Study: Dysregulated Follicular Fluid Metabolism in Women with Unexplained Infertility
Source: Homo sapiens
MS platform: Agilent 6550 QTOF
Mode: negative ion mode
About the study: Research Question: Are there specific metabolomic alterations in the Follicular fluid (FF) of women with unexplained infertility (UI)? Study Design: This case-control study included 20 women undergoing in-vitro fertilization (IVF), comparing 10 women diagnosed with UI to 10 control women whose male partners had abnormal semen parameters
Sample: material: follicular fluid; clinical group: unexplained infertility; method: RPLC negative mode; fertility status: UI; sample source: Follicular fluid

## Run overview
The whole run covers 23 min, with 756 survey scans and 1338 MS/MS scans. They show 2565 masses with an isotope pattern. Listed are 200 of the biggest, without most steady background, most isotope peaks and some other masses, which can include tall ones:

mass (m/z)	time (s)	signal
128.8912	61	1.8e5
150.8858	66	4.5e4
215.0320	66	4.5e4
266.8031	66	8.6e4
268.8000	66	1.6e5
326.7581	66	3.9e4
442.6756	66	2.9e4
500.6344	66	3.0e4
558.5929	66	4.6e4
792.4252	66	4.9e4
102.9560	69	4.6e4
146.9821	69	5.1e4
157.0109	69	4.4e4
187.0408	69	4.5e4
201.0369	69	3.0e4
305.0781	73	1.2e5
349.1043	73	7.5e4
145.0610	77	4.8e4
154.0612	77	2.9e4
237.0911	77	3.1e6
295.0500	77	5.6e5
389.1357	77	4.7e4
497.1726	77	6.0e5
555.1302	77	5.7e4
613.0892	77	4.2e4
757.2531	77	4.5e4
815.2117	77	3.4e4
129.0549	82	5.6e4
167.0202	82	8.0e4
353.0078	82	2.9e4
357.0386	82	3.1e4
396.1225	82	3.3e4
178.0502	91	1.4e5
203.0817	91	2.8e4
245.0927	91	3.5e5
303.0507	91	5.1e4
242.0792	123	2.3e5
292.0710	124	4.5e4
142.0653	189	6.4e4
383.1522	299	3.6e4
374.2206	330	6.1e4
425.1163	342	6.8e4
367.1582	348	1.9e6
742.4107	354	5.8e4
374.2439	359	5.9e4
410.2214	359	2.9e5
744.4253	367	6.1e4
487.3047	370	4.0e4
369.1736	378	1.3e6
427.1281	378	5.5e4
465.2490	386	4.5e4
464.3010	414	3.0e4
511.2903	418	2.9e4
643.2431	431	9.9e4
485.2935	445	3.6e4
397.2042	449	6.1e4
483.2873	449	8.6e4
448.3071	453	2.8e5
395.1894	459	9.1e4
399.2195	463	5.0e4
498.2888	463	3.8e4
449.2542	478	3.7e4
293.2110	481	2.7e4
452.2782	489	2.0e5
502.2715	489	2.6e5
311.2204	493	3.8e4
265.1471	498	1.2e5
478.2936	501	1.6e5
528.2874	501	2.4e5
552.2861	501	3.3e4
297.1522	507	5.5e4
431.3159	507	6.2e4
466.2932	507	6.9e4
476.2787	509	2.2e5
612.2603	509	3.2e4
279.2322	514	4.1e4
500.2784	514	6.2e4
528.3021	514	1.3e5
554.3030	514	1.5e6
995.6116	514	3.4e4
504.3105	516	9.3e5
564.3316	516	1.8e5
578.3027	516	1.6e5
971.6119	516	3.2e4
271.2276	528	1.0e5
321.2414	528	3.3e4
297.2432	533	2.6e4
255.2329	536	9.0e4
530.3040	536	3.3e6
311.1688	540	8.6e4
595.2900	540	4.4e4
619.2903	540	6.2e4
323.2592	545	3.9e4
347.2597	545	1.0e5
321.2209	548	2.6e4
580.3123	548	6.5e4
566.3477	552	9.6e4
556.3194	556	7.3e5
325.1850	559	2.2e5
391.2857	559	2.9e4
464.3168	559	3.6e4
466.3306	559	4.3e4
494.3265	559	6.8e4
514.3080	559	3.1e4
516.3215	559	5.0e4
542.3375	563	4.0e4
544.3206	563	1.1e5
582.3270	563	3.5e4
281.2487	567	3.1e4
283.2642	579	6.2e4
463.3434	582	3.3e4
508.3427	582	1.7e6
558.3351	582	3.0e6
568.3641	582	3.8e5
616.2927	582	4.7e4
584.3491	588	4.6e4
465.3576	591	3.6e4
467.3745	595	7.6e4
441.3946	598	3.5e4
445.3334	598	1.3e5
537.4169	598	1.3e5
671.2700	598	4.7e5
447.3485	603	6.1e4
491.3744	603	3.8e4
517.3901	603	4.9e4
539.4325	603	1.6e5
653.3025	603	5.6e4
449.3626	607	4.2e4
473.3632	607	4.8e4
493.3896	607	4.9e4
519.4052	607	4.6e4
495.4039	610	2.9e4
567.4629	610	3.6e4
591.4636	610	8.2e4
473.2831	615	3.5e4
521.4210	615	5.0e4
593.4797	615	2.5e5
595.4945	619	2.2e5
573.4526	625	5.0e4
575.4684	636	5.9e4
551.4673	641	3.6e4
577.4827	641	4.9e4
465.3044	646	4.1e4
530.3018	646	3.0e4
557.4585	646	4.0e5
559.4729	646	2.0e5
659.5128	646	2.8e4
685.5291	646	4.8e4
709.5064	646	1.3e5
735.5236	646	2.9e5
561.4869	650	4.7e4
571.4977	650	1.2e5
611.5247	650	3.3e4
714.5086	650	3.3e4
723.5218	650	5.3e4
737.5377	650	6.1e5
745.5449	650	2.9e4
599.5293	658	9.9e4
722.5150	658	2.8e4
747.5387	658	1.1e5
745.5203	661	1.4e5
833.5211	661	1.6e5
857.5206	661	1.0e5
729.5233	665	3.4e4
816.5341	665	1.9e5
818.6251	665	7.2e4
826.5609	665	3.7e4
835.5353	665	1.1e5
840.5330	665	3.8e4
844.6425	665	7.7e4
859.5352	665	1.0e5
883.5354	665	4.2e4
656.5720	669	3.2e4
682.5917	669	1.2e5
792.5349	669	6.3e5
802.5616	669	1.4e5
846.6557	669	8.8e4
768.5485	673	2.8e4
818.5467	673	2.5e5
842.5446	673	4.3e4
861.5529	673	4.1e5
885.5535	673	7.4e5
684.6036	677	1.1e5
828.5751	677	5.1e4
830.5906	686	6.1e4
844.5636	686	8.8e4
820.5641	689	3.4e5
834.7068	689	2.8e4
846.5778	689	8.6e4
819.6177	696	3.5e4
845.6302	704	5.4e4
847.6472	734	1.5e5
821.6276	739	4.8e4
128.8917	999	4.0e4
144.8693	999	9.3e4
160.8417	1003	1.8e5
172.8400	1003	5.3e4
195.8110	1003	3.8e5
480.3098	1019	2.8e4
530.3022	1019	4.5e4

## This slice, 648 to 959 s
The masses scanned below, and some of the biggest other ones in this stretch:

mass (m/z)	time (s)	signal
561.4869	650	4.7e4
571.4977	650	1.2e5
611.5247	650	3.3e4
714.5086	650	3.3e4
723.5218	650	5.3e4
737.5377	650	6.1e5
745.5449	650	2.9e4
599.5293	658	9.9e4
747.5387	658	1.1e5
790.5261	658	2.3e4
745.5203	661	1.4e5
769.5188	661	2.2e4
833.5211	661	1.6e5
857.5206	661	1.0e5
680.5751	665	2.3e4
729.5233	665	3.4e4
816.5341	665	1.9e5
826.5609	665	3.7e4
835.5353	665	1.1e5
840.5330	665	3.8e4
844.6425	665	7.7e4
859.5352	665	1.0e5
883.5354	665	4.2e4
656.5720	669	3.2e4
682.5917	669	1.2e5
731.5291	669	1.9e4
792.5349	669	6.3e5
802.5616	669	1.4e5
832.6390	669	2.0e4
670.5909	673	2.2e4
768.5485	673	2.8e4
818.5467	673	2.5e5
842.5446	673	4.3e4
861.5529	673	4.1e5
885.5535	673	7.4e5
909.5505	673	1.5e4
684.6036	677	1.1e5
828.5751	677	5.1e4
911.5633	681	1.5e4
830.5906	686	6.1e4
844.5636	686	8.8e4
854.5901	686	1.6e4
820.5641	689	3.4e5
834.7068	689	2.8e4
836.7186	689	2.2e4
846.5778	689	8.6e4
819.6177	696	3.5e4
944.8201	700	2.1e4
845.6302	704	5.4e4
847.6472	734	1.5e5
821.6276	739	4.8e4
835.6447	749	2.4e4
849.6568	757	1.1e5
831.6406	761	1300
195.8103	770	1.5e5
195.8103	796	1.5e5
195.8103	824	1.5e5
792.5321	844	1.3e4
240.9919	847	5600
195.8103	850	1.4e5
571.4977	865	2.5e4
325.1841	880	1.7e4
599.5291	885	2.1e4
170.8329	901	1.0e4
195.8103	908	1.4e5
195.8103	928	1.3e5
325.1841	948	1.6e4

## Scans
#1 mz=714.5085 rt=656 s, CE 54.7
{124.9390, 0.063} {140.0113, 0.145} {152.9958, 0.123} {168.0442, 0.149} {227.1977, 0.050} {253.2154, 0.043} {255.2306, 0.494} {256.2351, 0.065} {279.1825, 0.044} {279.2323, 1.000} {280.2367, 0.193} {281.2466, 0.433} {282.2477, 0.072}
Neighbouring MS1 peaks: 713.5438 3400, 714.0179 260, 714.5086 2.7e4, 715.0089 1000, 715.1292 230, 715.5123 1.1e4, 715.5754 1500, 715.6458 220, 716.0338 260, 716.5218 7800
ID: Likely formula C39H74NO8P ([M-H]-, ion C39H73NO8P-). Class: Glycerophospholipids.
Peak assignments:
140.0113 = C2H7NO4P-
168.0442 = C11H6NO-
253.2154 = C16H29O2-
255.2306 = C16H31O2-
279.2323 = C18H31O2-
281.2466 = C18H33O2-

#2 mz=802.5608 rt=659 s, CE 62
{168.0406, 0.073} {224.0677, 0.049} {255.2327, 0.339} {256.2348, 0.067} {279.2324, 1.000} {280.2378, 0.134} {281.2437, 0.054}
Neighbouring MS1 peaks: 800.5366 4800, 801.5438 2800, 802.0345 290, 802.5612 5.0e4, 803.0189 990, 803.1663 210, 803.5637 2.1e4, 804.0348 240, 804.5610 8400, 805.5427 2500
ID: [M+HCOO]- of PC 34:2, C42H80NO8P.
Peak assignments:
224.0677 = C7H15NO5P-

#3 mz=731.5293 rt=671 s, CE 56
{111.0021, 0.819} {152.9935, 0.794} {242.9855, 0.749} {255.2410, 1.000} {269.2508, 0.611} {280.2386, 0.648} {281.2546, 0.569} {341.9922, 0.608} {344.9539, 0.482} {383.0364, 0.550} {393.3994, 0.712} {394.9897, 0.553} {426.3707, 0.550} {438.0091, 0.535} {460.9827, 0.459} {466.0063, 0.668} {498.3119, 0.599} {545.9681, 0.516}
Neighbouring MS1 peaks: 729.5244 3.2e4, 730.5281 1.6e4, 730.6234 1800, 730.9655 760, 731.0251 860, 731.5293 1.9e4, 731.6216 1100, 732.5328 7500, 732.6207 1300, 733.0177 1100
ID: Tentative composition C39H76N2O8P-.

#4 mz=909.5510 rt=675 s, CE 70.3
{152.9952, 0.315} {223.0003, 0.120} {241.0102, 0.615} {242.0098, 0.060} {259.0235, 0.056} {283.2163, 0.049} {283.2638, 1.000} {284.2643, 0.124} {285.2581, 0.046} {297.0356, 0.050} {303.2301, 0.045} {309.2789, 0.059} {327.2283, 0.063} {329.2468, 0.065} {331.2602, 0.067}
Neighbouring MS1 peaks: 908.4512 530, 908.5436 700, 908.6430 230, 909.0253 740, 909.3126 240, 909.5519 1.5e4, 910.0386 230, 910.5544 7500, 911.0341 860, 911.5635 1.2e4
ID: Ion formula C49H82O13P-; adduct and structure open.

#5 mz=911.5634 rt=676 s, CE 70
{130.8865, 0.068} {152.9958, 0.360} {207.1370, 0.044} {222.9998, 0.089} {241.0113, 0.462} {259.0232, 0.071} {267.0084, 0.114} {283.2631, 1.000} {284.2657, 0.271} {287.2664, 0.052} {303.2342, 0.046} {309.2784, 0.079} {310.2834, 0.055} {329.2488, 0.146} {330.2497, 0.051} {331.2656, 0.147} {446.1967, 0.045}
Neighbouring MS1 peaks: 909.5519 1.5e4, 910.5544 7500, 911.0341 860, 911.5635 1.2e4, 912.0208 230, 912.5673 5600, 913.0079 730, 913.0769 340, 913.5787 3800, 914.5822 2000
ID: PI 18:0_22:5, C49H85O13P, [M-H]-; phosphatidylinositol by its class-specific fragments.
Peak assignments:
207.1370 = C13H19O2-
222.9998 = C6H8O7P-
259.0232 = C13H7O6-
283.2631 = C18H35O2-
309.2784 = C20H37O2-

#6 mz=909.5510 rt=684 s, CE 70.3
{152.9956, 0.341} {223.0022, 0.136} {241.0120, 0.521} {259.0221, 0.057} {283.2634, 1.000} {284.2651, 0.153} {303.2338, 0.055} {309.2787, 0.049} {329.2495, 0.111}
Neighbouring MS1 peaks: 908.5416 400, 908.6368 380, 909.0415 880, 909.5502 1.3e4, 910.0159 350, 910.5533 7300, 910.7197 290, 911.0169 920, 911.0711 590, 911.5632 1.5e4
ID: Likely formula C49H83O13P ([M-H]-, ion C49H82O13P-). Class: Glycerophospholipids.
Peak assignments:
259.0221 = C13H7O6-
283.2634 = C18H35O2-
309.2787 = C20H37O2-

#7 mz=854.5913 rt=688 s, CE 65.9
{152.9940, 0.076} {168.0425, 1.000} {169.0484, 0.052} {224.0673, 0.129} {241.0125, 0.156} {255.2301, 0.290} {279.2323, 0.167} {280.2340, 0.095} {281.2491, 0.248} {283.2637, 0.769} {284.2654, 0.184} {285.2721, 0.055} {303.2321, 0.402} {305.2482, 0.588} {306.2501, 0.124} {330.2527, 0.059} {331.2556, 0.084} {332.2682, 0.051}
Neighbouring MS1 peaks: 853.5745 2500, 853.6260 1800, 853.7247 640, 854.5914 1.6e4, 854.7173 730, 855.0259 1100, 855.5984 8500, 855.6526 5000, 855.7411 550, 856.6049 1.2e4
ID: A weak lead: PC 38:4, C46H84NO8P, [M+HCOO]-.
Peak assignments:
152.9940 = C3H6O5P-
168.0425 = C4H11NO4P-
224.0673 = C7H15NO5P-
255.2301 = C16H31O2-
279.2323 = C18H31O2-
303.2321 = C20H31O2-

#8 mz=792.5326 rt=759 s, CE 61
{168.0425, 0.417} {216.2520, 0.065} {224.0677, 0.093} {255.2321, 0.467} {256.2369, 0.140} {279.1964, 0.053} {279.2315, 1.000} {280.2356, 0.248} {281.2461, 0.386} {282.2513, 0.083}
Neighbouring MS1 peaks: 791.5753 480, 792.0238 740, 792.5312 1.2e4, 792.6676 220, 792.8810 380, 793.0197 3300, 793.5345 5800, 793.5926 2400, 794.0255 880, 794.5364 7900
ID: Tentative composition C41H79NO11P-. The call may need more than this one scan.
Peak assignments:
168.0425 = C4H11NO4P-
224.0677 = C7H15NO5P-
255.2321 = C16H31O2-
279.2315 = C18H31O2-
281.2461 = C18H33O2-

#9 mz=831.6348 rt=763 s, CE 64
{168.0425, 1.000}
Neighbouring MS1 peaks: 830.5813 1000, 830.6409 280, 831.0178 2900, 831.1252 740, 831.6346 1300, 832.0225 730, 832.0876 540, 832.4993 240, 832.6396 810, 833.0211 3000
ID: A weak lead: SM 44:6;O2, C49H89N2O6P, [M-H]-. The spectrum may be mixed.
Peak assignments:
168.0425 = C4H11NO4P-

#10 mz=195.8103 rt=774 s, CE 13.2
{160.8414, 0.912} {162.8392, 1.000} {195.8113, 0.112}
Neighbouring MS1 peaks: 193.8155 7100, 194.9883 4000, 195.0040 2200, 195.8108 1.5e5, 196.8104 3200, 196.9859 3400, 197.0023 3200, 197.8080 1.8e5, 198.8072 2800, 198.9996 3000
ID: Likely inorganic or metal-containing ion.

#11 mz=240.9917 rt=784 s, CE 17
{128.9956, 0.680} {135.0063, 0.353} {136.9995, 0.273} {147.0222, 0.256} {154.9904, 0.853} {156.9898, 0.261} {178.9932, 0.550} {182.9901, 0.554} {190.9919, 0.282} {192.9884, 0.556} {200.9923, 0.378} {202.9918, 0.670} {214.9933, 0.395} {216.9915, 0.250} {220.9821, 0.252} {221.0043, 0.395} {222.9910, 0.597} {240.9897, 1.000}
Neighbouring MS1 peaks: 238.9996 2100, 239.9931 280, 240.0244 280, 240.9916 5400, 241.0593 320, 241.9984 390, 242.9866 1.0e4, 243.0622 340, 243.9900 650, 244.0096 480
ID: Tentative composition C8H2F5O3-. Much of the strong signal is not assigned to this ion.

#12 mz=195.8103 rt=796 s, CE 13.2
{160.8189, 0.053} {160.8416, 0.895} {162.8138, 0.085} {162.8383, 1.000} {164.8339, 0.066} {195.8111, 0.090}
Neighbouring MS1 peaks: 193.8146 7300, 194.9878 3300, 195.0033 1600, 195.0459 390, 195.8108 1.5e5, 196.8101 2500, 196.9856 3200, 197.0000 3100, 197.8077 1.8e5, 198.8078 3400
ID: Likely inorganic or metal-containing ion.

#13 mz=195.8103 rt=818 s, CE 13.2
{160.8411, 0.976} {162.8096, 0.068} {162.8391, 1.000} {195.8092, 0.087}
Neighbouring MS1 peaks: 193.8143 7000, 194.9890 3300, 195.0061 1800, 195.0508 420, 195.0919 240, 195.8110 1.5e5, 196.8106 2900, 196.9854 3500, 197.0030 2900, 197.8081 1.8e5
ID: Likely inorganic or metal-containing ion.

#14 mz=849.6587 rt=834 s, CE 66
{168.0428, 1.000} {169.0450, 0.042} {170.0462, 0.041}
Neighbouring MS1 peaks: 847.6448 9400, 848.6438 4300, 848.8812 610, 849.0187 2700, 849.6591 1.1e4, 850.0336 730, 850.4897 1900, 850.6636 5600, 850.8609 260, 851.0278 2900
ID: A weak lead: SM 42:1;O2, C47H95N2O6P, [M+Cl]-.
Peak assignments:
168.0428 = C5H11ClNO3-

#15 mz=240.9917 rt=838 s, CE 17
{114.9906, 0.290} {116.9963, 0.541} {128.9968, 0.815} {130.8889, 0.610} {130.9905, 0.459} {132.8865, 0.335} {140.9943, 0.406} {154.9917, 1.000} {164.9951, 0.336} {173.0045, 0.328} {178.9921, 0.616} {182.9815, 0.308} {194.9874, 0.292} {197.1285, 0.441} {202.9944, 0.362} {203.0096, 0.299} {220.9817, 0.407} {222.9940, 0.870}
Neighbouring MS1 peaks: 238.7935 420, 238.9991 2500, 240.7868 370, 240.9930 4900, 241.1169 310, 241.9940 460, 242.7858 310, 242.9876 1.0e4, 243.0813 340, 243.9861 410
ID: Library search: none. Formula: undetermined. Losses from the precursor: CH2O2 to 194.9874, C3H2O3 to 154.9917.

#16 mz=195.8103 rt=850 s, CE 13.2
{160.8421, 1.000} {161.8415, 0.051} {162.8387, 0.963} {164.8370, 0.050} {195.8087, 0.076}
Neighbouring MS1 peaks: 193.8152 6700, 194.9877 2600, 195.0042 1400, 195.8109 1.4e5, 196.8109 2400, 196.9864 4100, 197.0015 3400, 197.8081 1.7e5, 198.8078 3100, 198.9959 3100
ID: Likely inorganic or metal-containing ion.

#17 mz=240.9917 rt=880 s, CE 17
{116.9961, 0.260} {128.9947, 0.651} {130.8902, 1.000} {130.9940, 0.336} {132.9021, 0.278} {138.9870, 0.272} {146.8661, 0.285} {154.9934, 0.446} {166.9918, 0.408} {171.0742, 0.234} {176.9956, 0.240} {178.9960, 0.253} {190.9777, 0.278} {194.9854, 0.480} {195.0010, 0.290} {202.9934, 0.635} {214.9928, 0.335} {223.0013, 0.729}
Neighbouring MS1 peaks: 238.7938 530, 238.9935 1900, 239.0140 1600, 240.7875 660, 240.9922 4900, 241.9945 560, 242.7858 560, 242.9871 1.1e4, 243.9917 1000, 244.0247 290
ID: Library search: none. Formula: undetermined. Losses from the precursor: CH2O2 to 194.9854, C2H2O3 to 166.9918.

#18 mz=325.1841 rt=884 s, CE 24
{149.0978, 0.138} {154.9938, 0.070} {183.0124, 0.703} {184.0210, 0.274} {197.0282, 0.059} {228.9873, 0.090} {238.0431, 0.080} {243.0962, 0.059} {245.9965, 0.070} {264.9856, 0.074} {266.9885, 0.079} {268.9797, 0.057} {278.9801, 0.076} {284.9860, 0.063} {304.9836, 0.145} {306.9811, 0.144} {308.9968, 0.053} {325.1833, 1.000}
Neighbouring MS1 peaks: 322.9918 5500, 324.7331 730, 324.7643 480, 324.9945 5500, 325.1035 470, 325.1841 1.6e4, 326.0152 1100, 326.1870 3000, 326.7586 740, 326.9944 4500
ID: Ion formula C18H29O3S-; adduct and structure open. This scan alone may not settle the call.

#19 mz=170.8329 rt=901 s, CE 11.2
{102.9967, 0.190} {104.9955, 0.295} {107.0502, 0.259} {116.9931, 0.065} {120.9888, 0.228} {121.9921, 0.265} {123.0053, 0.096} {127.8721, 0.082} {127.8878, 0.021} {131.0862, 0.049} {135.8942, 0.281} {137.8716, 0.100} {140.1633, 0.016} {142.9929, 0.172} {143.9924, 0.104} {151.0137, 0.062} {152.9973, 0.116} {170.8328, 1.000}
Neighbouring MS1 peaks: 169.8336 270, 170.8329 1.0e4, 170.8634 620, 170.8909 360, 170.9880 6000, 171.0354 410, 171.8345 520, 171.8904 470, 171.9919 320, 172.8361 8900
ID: Likely inorganic or metal-containing ion. This scan alone may not settle the call.

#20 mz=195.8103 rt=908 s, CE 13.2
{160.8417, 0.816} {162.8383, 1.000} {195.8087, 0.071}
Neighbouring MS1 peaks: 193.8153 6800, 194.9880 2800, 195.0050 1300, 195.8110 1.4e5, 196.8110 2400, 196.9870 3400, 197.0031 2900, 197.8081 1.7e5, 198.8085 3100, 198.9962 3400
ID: Likely inorganic or metal-containing ion.

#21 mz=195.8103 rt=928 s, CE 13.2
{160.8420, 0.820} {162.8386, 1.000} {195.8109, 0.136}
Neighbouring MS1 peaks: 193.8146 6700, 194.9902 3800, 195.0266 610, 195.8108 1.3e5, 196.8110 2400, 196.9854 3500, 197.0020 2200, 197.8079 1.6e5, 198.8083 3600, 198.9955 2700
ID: Likely inorganic or metal-containing ion.

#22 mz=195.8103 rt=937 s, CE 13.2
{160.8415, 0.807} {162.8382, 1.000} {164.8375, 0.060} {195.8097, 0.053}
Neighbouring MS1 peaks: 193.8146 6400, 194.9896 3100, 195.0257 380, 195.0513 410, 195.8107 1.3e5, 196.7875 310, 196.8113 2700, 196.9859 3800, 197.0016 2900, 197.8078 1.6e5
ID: Likely inorganic or metal-containing ion.

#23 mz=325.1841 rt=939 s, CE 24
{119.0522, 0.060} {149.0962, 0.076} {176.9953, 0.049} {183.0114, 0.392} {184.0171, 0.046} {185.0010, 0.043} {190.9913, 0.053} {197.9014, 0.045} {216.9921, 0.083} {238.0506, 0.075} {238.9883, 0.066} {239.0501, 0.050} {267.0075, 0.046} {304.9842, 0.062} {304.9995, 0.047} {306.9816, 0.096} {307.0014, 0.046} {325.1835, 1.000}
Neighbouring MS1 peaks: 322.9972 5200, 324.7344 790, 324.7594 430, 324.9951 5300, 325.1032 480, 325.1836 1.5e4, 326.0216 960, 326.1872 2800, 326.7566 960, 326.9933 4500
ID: Ion formula C18H29O3S-; adduct and structure open. This scan alone may not settle the call.

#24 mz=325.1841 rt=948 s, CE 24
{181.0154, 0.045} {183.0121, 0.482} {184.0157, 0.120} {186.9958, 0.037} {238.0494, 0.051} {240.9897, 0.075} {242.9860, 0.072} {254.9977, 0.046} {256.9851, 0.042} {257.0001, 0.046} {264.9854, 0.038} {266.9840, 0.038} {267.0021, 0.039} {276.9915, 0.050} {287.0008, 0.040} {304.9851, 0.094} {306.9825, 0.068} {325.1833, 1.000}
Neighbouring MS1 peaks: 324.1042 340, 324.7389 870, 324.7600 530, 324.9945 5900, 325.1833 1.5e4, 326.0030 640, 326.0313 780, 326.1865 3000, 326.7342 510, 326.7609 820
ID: Tentative composition C18H29O3S-. This scan alone may not settle the call.

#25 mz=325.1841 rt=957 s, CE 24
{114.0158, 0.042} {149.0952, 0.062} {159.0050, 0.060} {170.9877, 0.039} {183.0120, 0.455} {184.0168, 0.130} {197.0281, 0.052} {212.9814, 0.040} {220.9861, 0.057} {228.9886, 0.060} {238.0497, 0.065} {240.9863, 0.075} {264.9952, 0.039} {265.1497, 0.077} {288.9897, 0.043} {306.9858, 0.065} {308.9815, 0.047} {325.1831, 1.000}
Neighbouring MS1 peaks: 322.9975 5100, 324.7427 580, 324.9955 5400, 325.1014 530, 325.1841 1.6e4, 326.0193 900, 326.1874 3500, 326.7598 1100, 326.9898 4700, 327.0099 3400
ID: Ion formula C18H29O3S-; adduct and structure open. This scan alone may not settle the call.

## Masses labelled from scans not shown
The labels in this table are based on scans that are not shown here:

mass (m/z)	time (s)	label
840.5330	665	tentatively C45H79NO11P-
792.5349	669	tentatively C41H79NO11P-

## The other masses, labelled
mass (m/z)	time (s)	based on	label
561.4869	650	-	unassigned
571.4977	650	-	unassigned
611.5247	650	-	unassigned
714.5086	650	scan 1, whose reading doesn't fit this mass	unassigned
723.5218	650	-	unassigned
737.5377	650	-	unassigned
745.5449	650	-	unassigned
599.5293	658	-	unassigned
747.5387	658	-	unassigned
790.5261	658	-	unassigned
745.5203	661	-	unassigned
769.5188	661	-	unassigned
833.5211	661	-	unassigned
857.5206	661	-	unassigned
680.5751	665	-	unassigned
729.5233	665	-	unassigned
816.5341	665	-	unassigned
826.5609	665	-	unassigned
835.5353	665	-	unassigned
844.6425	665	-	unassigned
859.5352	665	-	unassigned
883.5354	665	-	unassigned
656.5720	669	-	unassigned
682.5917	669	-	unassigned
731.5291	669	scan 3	tentatively C39H76N2O8P-
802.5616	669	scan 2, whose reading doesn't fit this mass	unassigned
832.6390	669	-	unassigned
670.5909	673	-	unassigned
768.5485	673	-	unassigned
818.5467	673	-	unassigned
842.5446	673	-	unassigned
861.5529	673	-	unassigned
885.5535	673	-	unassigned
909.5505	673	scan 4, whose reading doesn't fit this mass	unassigned
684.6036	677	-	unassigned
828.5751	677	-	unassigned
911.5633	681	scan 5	PI 18:0_22:5, C49H85O13P [M-H]-
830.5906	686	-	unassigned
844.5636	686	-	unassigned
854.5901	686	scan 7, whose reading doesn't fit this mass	unassigned
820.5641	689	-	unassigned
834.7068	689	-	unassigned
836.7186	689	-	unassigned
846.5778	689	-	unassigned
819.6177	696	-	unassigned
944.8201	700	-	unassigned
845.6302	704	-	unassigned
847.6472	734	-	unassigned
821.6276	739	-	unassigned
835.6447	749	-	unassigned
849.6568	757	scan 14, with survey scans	probably an isotope peak of 847.6472, and not the ion that its scan alone suggests
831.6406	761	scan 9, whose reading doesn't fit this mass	unassigned
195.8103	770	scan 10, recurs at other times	probably an inorganic or metal-containing ion (perhaps background, or a peak's tail)
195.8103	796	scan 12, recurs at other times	probably an inorganic or metal-containing ion (perhaps background, or a peak's tail)
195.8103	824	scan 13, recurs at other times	probably an inorganic or metal-containing ion (perhaps background, or a peak's tail)
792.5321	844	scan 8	tentatively C41H79NO11P-
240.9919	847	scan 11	tentatively C8H2F5O3- (the spectrum may be mixed)
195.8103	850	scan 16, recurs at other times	probably an inorganic or metal-containing ion (perhaps background, or a peak's tail)
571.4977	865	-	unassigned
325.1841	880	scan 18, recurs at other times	probably C18H29O3S- (perhaps background, or a peak's tail)
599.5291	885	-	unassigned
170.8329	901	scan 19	probably an inorganic or metal-containing ion
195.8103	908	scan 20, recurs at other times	probably an inorganic or metal-containing ion (perhaps background, or a peak's tail)
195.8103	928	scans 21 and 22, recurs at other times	probably an inorganic or metal-containing ion (perhaps background, or a peak's tail)
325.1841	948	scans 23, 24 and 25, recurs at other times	probably C18H29O3S- (perhaps background, or a peak's tail)